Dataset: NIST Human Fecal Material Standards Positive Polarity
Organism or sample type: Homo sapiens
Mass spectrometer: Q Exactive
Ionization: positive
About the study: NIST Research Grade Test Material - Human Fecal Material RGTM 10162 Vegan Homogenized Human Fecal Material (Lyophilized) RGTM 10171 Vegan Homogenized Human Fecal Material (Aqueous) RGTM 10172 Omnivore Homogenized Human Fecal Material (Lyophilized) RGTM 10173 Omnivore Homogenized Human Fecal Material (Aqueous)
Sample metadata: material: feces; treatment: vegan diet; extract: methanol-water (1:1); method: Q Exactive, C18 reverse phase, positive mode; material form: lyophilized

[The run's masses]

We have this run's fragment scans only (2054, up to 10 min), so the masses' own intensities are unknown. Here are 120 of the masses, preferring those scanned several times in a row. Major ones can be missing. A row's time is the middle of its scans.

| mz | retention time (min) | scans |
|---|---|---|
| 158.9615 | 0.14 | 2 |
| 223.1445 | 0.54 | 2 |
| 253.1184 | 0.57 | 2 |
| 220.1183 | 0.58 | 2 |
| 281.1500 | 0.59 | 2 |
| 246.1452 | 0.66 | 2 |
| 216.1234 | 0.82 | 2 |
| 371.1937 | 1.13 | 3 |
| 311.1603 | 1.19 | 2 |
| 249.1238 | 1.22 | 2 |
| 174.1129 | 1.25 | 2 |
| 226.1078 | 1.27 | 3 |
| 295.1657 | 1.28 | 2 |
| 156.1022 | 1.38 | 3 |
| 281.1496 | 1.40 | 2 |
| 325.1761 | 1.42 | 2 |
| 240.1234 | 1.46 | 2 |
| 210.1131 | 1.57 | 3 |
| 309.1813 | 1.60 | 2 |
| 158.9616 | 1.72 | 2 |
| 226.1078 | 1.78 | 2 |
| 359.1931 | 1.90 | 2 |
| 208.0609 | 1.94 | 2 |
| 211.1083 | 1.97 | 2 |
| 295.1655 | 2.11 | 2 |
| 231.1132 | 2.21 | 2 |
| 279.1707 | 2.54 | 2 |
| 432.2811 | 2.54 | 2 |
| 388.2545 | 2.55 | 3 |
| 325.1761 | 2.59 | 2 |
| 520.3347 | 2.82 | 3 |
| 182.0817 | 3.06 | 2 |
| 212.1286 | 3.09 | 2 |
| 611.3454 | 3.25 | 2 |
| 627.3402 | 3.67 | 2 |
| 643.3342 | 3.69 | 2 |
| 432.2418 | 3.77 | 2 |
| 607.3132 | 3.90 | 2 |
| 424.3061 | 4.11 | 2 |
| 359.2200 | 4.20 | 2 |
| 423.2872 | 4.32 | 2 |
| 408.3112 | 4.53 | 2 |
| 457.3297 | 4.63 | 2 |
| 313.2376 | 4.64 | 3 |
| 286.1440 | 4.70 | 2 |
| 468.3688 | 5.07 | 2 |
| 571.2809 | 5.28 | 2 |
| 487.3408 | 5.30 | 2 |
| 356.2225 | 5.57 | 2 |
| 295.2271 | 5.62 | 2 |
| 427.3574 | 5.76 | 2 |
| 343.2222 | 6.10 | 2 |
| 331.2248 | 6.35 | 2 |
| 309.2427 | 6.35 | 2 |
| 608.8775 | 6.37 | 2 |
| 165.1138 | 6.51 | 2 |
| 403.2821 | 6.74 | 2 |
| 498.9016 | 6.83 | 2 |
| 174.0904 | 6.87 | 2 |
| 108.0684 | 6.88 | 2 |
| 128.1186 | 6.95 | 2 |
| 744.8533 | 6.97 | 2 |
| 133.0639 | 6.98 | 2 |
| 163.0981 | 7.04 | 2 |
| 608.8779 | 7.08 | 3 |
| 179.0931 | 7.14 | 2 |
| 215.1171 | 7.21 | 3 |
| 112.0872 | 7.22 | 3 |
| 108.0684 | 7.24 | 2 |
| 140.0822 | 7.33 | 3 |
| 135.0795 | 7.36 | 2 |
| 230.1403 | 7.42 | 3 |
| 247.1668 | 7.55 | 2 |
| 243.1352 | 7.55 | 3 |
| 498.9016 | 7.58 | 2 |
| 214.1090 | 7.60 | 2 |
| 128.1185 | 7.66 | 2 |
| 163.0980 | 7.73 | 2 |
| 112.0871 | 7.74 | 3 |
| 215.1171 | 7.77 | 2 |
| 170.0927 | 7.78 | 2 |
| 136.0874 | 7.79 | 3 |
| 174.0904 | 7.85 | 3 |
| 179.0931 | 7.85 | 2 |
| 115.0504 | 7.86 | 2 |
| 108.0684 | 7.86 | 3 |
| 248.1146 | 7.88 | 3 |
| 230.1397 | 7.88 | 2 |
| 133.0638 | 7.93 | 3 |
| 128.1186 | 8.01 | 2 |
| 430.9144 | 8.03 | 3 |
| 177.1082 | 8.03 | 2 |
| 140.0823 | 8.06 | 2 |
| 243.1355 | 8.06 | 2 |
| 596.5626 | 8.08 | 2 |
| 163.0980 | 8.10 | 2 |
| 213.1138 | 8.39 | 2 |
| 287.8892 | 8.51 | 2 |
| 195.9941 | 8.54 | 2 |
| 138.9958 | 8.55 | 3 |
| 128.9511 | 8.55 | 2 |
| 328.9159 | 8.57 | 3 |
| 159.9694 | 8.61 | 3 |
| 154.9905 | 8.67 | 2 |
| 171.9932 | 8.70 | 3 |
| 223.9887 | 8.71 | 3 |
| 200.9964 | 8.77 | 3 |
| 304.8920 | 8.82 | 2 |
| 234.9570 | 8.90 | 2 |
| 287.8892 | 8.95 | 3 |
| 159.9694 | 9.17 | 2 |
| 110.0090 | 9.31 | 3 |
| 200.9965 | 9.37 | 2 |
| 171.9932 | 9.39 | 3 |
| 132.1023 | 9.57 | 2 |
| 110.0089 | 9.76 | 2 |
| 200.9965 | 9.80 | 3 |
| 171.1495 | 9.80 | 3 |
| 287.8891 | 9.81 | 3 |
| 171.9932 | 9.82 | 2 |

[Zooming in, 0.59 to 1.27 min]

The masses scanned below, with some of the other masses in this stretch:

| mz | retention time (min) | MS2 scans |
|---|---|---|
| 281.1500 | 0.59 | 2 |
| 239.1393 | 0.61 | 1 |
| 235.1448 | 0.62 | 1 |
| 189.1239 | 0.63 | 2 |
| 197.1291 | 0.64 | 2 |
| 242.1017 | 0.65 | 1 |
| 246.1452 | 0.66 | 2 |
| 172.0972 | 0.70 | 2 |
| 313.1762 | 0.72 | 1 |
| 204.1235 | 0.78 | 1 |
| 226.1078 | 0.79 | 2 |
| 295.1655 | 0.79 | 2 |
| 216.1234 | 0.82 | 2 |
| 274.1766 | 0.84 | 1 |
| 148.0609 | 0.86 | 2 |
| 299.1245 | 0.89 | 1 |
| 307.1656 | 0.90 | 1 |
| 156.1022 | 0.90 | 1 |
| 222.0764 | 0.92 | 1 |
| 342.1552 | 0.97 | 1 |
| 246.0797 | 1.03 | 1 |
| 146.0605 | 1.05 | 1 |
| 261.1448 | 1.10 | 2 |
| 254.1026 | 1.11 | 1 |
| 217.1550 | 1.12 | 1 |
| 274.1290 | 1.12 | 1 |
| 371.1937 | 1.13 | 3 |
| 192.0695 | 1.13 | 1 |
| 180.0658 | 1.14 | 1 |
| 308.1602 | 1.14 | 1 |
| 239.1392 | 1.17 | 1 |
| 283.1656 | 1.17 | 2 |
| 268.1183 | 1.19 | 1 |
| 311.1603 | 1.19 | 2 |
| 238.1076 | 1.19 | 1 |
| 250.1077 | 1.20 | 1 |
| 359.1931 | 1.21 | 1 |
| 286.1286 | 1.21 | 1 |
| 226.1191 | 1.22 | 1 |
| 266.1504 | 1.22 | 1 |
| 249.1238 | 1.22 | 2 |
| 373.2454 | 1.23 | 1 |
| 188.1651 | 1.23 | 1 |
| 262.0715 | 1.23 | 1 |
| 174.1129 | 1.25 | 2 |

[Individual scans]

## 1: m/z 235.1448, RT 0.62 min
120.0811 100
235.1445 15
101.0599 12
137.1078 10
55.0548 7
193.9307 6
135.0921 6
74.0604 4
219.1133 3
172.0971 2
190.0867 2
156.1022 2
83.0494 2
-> Tentative composition C13H19N2O2+.
Fragment ions:
235.1445 C13H19N2O2+ (precursor)
137.1078 C8H13N2+ loss of C5H6O2
135.0921 C8H11N2+
120.0811 C8H10N+
101.0599 C5H9O2+
55.0548 C4H7+

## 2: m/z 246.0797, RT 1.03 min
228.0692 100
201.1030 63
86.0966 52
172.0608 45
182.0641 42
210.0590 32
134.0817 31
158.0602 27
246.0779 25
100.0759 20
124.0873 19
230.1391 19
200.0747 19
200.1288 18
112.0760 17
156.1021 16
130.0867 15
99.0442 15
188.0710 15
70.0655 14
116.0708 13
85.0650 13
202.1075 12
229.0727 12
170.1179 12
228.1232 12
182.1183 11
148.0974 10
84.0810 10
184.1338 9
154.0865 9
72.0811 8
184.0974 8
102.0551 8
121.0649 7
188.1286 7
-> Tentative composition C10H16NO4S+.
Fragment ions:
246.0779 C10H16NO4S+ (precursor)
228.0692 C10H14NO3S+ loss of H2O
210.0590 C10H12NO2S+ loss of 2 H2O
200.0747 C9H14NO2S+ loss of CH2O2
184.0974 C9H14NO3+ loss of CH2OS
182.1183 C10H16NO2+ loss of O2S
182.0641 C9H12NOS+ loss of CH2O2 + H2O
172.0608 C7H10NO4+ loss of C3H6S
170.1179 C9H16NO2+ loss of CO2S
158.0602 C10H8NO+
156.1021 C8H14NO2+ loss of C2H2O2S
154.0865 C8H12NO2+ loss of C2H4O2S
148.0974 C6H14NO3+ loss of C4H2OS
134.0817 C5H12NO3+
130.0867 C6H12NO2+
121.0649 C8H9O+
116.0708 C5H10NO2+
112.0760 C6H10NO+
102.0551 C4H8NO2+
100.0759 C5H10NO+
99.0442 C5H7O2+
86.0966 C5H12N+
85.0650 C5H9O+
84.0810 C5H10N+
72.0811 C4H10N+
70.0655 C4H8N+

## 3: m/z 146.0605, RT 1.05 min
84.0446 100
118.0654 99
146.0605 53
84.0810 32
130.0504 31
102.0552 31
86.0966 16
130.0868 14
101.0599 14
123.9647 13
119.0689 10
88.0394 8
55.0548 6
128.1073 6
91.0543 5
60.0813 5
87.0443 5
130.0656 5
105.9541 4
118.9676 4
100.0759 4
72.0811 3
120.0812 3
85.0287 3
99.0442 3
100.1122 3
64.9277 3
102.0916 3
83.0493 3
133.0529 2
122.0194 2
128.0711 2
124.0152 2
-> Composition C9H8NO+; not identified further.

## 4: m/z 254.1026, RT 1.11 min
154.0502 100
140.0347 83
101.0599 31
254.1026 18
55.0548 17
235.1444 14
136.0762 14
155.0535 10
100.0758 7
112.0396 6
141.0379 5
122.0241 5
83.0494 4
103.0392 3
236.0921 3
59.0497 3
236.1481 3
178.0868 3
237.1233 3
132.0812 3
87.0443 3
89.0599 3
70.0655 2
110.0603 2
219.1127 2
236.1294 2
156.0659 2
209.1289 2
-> Composition C12H16NO5+; not identified further.
Fragment ions:
254.1026 C12H16NO5+ (precursor)
154.0502 C7H8NO3+
140.0347 C6H6NO3+
136.0762 C8H10NO+
122.0241 C6H4NO2+
112.0396 C5H6NO2+
101.0599 C5H9O2+
100.0758 C5H10NO+
83.0494 C5H7O+
55.0548 C4H7+

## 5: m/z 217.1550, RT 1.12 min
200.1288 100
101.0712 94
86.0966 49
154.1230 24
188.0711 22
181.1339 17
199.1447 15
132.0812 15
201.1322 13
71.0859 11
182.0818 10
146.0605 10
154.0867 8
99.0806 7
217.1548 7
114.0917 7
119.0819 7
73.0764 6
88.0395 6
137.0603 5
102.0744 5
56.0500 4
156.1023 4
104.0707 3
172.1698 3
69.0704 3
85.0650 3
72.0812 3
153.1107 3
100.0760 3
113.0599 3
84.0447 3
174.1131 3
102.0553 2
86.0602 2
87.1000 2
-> C10H21N2O3+; most likely C10H20N2O3 as [M+H]+. No structure assigned. Likely class: Carboxylic acids and derivatives.
Ranked candidates for C10H20N2O3 [M+H]+:
CCCCCC(=O)NC(CCN)C(=O)O (in silico) (0.21)
none of these (0.79)
Fragment ions:
217.1548 C10H21N2O3+ (precursor)
200.1288 C10H18NO3+ loss of NH3
199.1447 C10H19N2O2+ loss of H2O
181.1339 C10H17N2O+ loss of 2 H2O
154.1230 C9H16NO+ loss of CH5NO2
154.0867 C8H12NO2+
132.0812 C9H10N+
119.0819 C4H11N2O2+ loss of C6H10O
114.0917 C6H12NO+
101.0712 C4H9N2O+
99.0806 C6H11O+
88.0395 C3H6NO2+
86.0966 C5H12N+
73.0764 C3H9N2+
71.0859 C5H11+
56.0500 C3H6N+

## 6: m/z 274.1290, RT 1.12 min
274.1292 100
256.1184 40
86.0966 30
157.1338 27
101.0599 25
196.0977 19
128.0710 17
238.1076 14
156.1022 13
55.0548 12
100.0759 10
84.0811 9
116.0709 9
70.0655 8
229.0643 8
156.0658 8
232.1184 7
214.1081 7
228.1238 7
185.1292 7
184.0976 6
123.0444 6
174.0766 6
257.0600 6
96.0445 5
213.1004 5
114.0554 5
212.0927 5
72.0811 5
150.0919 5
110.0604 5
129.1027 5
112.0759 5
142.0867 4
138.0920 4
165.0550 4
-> Composition C12H20NO6+; not identified further.
Fragment ions:
274.1292 C12H20NO6+ (precursor)
256.1184 C12H18NO5+ loss of H2O
238.1076 C12H16NO4+ loss of 2 H2O
232.1184 C10H18NO5+ loss of C2H2O
228.1238 C11H18NO4+ loss of CH2O2
214.1081 C10H16NO4+ loss of C2H4O2
213.1004 C10H15NO4+•
212.0927 C10H14NO4+ loss of C2H6O2
196.0977 C10H14NO3+ loss of C2H6O3
184.0976 C9H14NO3+ loss of C3H6O3
174.0766 C7H12NO4+
165.0550 C9H9O3+
156.1022 C8H14NO2+
156.0658 C7H10NO3+
150.0919 C9H12NO+
142.0867 C7H12NO2+
138.0920 C8H12NO+
128.0710 C6H10NO2+
123.0444 C7H7O2+
116.0709 C5H10NO2+
114.0554 C5H8NO2+
112.0759 C6H10NO+
110.0604 C6H8NO+
101.0599 C5H9O2+
100.0759 C5H10NO+
96.0445 C5H6NO+
86.0966 C5H12N+
84.0811 C5H10N+
72.0811 C4H10N+
70.0655 C4H8N+
55.0548 C4H7+

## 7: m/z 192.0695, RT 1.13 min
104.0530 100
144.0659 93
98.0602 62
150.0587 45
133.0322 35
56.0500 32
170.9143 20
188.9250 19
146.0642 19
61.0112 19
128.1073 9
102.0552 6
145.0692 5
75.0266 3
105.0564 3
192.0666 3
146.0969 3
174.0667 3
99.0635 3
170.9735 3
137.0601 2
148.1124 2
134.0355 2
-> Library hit: N-acetyl-dl-methionine; C7H13NO3S; [M+H]+; CSCCC(NC(C)=O)C(=O)O. The spectrum does not separate it from CCCC(=O)NC(CS)C(=O)O. Class: Organic acids and derivatives > Carboxylic acids and derivatives.
Fragment ions:
150.0587 C5H12NO2S+ loss of C2H2O
146.0642 C6H12NOS+ loss of CH2O2
144.0659 C6H10NO3+ loss of CH4S
133.0322 C5H9O2S+ loss of C2H5NO
104.0530 C4H10NS+ loss of C3H4O3
102.0552 C4H8NO2+ loss of C3H6OS
98.0602 C5H8NO+ loss of C2H6O2S
61.0112 C2H5S+
56.0500 C3H6N+

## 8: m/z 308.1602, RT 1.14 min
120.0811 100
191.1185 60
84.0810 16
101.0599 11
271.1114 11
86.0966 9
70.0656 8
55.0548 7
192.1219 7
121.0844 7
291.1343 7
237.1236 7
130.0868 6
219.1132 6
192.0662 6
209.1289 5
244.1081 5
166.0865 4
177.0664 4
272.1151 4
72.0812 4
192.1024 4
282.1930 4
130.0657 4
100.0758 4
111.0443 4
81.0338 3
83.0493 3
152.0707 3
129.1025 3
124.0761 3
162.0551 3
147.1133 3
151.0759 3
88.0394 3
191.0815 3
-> C15H22N3O4+; most likely C15H21N3O4 as [M+H]+. No structure assigned.
Ranked candidates for C15H21N3O4 [M+H]+:
H-Ala-Phe-Ala-OH, CC(N)C(=O)NC(Cc1ccccc1)C(=O)NC(C)C(=O)O (0.10)
none of these (0.90)
Fragment ions:
291.1343 C15H19N2O4+ loss of NH3
244.1081 C13H14N3O2+
237.1236 C12H17N2O3+ loss of C3H5NO
219.1132 C12H15N2O2+ loss of C3H7NO2
209.1289 C11H17N2O2+ loss of C4H5NO2
192.1024 C11H14NO2+
192.0662 C10H10NO3+
191.1185 C11H15N2O+
177.0664 C9H9N2O2+
166.0865 C9H12NO2+
130.0868 C6H12NO2+
120.0811 C8H10N+
101.0599 C5H9O2+
86.0966 C5H12N+
84.0810 C5H10N+
72.0812 C4H10N+
70.0656 C4H8N+
55.0548 C4H7+

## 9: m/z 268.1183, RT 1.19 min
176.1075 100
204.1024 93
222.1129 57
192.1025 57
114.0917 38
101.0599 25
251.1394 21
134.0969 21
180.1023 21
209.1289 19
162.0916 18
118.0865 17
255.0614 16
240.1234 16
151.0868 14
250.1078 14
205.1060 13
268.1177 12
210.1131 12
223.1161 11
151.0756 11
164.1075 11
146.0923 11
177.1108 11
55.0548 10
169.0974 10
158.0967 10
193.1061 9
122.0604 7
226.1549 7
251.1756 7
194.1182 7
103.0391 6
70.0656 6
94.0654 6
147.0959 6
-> Composition C13H18NO5+; not identified further.
Fragment ions:
268.1177 C13H18NO5+ (precursor)
250.1078 C13H16NO4+ loss of H2O
240.1234 C12H18NO4+ loss of CO
222.1129 C12H16NO3+ loss of CH2O2
210.1131 C11H16NO3+ loss of C2H2O2
204.1024 C12H14NO2+ loss of CH2O2 + H2O
194.1182 C11H16NO2+ loss of C2H2O3
192.1025 C11H14NO2+ loss of C2H4O3
180.1023 C10H14NO2+ loss of C3H4O3
176.1075 C11H14NO+ loss of C2H4O4
164.1075 C10H14NO+
162.0916 C10H12NO+
158.0967 C11H12N+
151.0756 C9H11O2+
134.0969 C9H12N+
122.0604 C7H8NO+
118.0865 C5H12NO2+
114.0917 C6H12NO+
103.0391 C4H7O3+
101.0599 C5H9O2+
94.0654 C6H8N+
70.0656 C4H8N+
55.0548 C4H7+

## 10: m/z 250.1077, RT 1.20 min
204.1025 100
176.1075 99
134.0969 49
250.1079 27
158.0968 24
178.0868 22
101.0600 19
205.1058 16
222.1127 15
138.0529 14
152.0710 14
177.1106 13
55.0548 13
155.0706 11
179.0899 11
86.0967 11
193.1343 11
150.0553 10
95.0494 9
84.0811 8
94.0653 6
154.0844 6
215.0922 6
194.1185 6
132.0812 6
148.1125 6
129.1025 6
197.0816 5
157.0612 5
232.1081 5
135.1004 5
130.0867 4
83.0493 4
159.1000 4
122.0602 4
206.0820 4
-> Composition C13H16NO4+; not identified further.
Fragment ions:
250.1079 C13H16NO4+ (precursor)
222.1127 C12H16NO3+ loss of CO
204.1025 C12H14NO2+ loss of CH2O2
197.0816 C10H13O4+ loss of C3H3N
194.1185 C11H16NO2+ loss of C2O2
178.0868 C10H12NO2+ loss of C3H4O2
176.1075 C11H14NO+ loss of C2H2O3
158.0968 C11H12N+ loss of C2H4O4
155.0706 C8H11O3+ loss of C5H5NO
152.0710 C8H10NO2+ loss of C5H6O2
150.0553 C8H8NO2+
148.1125 C10H14N+
134.0969 C9H12N+
132.0812 C9H10N+
130.0867 C6H12NO2+
122.0602 C7H8NO+
101.0600 C5H9O2+
95.0494 C6H7O+
94.0653 C6H8N+
86.0967 C5H12N+
84.0811 C5H10N+
83.0493 C5H7O+
55.0548 C4H7+

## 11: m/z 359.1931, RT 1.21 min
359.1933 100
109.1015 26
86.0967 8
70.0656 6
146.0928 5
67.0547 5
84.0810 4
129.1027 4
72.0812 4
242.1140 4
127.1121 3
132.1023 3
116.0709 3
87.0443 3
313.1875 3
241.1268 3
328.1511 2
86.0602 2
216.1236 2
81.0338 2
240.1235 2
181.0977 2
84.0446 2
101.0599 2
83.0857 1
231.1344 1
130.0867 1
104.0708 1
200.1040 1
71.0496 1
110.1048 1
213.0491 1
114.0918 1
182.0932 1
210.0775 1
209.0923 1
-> Tentative composition C15H27N4O6+.
Ranked candidates for C15H26N4O6 [M+H]+:
Pro-Lys-Asp, NCCCCC(NC(=O)C1CCCN1)C(=O)NC(CC(=O)O)C(=O)O (0.18)
prolylaspartyllysine, NCCCCC(NC(=O)C(CC(=O)O)NC(=O)C1CCCN1)C(=O)O (0.08)
Asp-Lys-Pro, NCCCCC(NC(=O)C(N)CC(=O)O)C(=O)N1CCCC1C(=O)O (0.06)
Lys-Asp-Pro, NCCCCC(N)C(=O)NC(CC(=O)O)C(=O)N1CCCC1C(=O)O (0.05)
none of these (0.63)
Fragment ions:
359.1933 C15H27N4O6+ (precursor)
328.1511 C14H22N3O6+ loss of CH5N
313.1875 C14H25N4O4+ loss of CH2O2
242.1140 C10H16N3O4+
240.1235 C12H18NO4+
231.1344 C10H19N2O4+
216.1236 C10H18NO4+
210.0775 C10H12NO4+
209.0923 C10H13N2O3+
200.1040 C8H14N3O3+
182.0932 C8H12N3O2+
181.0977 C9H13N2O2+
146.0928 C5H12N3O2+
132.1023 C6H14NO2+
130.0867 C6H12NO2+
129.1027 C6H13N2O+
127.1121 C8H15O+
116.0709 C5H10NO2+
114.0918 C6H12NO+
109.1015 C8H13+
104.0708 C4H10NO2+
101.0599 C5H9O2+
87.0443 C4H7O2+
86.0967 C5H12N+
86.0602 C4H8NO+
84.0810 C5H10N+
84.0446 C4H6NO+
83.0857 C6H11+
81.0338 C5H5O+
72.0812 C4H10N+
71.0496 C4H7O+
70.0656 C4H8N+
67.0547 C5H7+

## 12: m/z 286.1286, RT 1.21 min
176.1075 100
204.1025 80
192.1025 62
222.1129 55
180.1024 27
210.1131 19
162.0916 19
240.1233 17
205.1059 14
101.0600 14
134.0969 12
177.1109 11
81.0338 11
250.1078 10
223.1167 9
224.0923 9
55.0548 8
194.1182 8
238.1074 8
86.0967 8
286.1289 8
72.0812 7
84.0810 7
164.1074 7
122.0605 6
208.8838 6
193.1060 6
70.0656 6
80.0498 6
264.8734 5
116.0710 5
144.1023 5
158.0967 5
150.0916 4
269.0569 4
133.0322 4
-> C13H20NO6+; most likely C13H19NO6 as [M+H]+. No structure assigned.
Fragment ions:
286.1289 C13H20NO6+ (precursor)
250.1078 C13H16NO4+ loss of 2 H2O
240.1233 C12H18NO4+ loss of CH2O2
238.1074 C12H16NO4+ loss of CH4O2
224.0923 C11H14NO4+ loss of C2H6O2
222.1129 C12H16NO3+ loss of CH2O2 + H2O
210.1131 C11H16NO3+ loss of C2H4O3
204.1025 C12H14NO2+
194.1182 C11H16NO2+ loss of C2H4O4
192.1025 C11H14NO2+ loss of C2H6O4
180.1024 C10H14NO2+
176.1075 C11H14NO+
164.1074 C10H14NO+
162.0916 C10H12NO+
158.0967 C11H12N+
150.0916 C9H12NO+
144.1023 C7H14NO2+
134.0969 C9H12N+
122.0605 C7H8NO+
116.0710 C5H10NO2+
101.0600 C5H9O2+
86.0967 C5H12N+
84.0810 C5H10N+
81.0338 C5H5O+
80.0498 C5H6N+
72.0812 C4H10N+
70.0656 C4H8N+
55.0548 C4H7+

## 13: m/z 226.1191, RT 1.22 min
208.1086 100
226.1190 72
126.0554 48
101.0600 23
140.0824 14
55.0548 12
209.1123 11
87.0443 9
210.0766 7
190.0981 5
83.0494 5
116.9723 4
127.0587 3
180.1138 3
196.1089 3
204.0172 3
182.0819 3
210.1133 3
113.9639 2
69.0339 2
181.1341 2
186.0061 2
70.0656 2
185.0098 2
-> C10H16N3O3+; most likely C10H15N3O3 as [M+H]+. No structure assigned.
Fragment ions:
226.1190 C10H16N3O3+ (precursor)
208.1086 C10H14N3O2+ loss of H2O
190.0981 C10H12N3O+ loss of 2 H2O
140.0824 C6H10N3O+ loss of C4H6O2
126.0554 C6H8NO2+
101.0600 C5H9O2+
87.0443 C4H7O2+
83.0494 C5H7O+
55.0548 C4H7+

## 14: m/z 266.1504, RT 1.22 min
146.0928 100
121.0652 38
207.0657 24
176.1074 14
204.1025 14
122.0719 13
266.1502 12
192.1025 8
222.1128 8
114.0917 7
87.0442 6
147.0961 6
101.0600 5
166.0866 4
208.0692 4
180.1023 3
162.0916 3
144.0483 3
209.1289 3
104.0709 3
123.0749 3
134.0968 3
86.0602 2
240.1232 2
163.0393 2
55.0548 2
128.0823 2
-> Tentative composition C13H20N3O3+.
Fragment ions:
266.1502 C13H20N3O3+ (precursor)
222.1128 C12H16NO3+ loss of CH4N2
204.1025 C12H14NO2+ loss of CH6N2O
192.1025 C11H14NO2+ loss of C2H6N2O
176.1074 C11H14NO+ loss of C2H6N2O2
146.0928 C5H12N3O2+
122.0719 C6H8N3+
121.0652 C8H9O+
114.0917 C6H12NO+
101.0600 C5H9O2+
87.0442 C4H7O2+

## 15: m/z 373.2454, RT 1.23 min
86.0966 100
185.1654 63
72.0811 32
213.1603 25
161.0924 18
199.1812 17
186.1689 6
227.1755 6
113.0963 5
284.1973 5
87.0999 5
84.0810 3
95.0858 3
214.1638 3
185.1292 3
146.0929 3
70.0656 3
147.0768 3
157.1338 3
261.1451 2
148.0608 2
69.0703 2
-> C17H33N4O5+; most likely C17H32N4O5 as [M+H]+. No structure assigned.
Ranked candidates for C17H32N4O5 [M+H]+:
CCC(C)C(NC(=O)C(N)C(C)C)C(=O)NC(C)C(=O)NC(C)C(=O)O (in silico) (0.15)
none of these (0.85)
Fragment ions:
284.1973 C14H26N3O3+ loss of C3H7NO2
227.1755 C12H23N2O2+
213.1603 C11H21N2O2+
199.1812 C11H23N2O+
185.1654 C10H21N2O+
161.0924 C6H13N2O3+
113.0963 C7H13O+
86.0966 C5H12N+
72.0811 C4H10N+

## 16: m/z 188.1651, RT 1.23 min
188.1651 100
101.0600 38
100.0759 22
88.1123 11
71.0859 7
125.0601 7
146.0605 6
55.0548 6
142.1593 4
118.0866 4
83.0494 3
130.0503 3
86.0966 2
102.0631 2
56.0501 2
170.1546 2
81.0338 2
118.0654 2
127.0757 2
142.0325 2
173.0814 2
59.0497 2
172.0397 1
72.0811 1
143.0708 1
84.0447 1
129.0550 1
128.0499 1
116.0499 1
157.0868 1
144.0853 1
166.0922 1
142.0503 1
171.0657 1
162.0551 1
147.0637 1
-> C10H22NO2+; most likely C10H21NO2 as [M+H]+. No structure assigned.
Ranked candidates for C10H21NO2 [M+H]+:
5-(pentan-2-ylamino)pentanoic acid, CCCC(C)NCCCCC(=O)O (0.05)
3-methyl-2-(pentan-2-ylamino)butanoic acid, CCCC(C)NC(C(=O)O)C(C)C (0.05)
none of these (0.90)
Fragment ions:
188.1651 C10H22NO2+ (precursor)
170.1546 C10H20NO+ loss of H2O
142.1593 C9H20N+ loss of CH2O2
118.0866 C5H12NO2+ loss of C5H10
101.0600 C5H9O2+ loss of C5H13N
100.0759 C5H10NO+ loss of C5H12O
88.1123 C5H14N+
86.0966 C5H12N+
83.0494 C5H7O+
81.0338 C5H5O+
71.0859 C5H11+
59.0497 C3H7O+
56.0501 C3H6N+
55.0548 C4H7+

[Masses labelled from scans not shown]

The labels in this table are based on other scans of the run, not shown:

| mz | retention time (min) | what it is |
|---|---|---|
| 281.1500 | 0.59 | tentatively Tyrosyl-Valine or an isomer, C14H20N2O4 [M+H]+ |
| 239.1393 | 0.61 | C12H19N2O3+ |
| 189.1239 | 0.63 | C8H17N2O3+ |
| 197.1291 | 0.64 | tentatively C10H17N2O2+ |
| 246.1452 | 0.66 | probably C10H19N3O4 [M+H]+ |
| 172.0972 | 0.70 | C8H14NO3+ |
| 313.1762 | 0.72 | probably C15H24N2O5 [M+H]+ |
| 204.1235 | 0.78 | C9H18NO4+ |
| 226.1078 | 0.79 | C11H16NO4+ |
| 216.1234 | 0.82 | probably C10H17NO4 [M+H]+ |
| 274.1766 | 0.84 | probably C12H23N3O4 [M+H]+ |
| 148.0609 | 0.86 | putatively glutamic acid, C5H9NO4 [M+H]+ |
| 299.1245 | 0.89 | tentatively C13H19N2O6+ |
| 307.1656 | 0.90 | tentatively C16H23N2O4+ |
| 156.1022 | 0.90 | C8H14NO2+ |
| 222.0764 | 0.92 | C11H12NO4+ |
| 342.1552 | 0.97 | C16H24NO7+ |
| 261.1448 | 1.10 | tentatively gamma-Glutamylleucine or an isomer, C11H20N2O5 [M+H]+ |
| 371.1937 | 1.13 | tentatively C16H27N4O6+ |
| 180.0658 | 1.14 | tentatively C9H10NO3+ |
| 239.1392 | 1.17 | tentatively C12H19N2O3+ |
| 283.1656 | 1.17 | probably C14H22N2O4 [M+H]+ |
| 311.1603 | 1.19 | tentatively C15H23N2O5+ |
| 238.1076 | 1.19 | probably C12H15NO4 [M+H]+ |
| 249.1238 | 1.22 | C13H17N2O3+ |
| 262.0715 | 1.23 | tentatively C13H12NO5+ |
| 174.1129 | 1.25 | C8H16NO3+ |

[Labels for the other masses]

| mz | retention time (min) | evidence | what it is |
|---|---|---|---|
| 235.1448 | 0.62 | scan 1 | tentatively C13H19N2O2+ |
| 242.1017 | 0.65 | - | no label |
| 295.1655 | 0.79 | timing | probably [M+H-H2O]+ of the molecule that gives 313.1762 (C15H24N2O5) |
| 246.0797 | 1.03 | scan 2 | tentatively C10H16NO4S+ |
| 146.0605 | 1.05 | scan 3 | probably C9H8NO+ |
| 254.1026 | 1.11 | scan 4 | C12H16NO5+ |
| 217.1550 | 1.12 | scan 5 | probably C10H20N2O3 [M+H]+ |
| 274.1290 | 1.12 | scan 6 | C12H20NO6+ |
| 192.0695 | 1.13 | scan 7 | putatively N-acetyl-dl-methionine or an isomer, C7H13NO3S [M+H]+ |
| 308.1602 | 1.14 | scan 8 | probably C15H21N3O4 [M+H]+ |
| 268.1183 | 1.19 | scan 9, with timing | probably [M+H-H2O]+ of the molecule that gives 286.1286 (C13H19NO6) |
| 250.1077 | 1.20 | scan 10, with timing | probably [M+H-2H2O]+ of the molecule that gives 286.1286 (C13H19NO6) |
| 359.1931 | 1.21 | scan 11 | tentatively C15H27N4O6+ |
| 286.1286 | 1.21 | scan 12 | probably C13H19NO6 [M+H]+ |
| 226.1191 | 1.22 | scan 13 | probably C10H15N3O3 [M+H]+ |
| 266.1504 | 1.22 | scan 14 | tentatively C13H20N3O3+ |
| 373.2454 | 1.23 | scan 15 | probably C17H32N4O5 [M+H]+ |
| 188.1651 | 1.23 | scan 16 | probably C10H21NO2 [M+H]+ |

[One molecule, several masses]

- At 0.72 min, 2 masses probably come from one molecule, C15H24N2O5: 313.1762 [M+H]+ and 295.1655 [M+H-H2O]+.
- At 1.21 min, 3 masses probably come from one molecule, C13H19NO6: 286.1286 [M+H]+, 268.1183 [M+H-H2O]+ and 250.1077 [M+H-2H2O]+.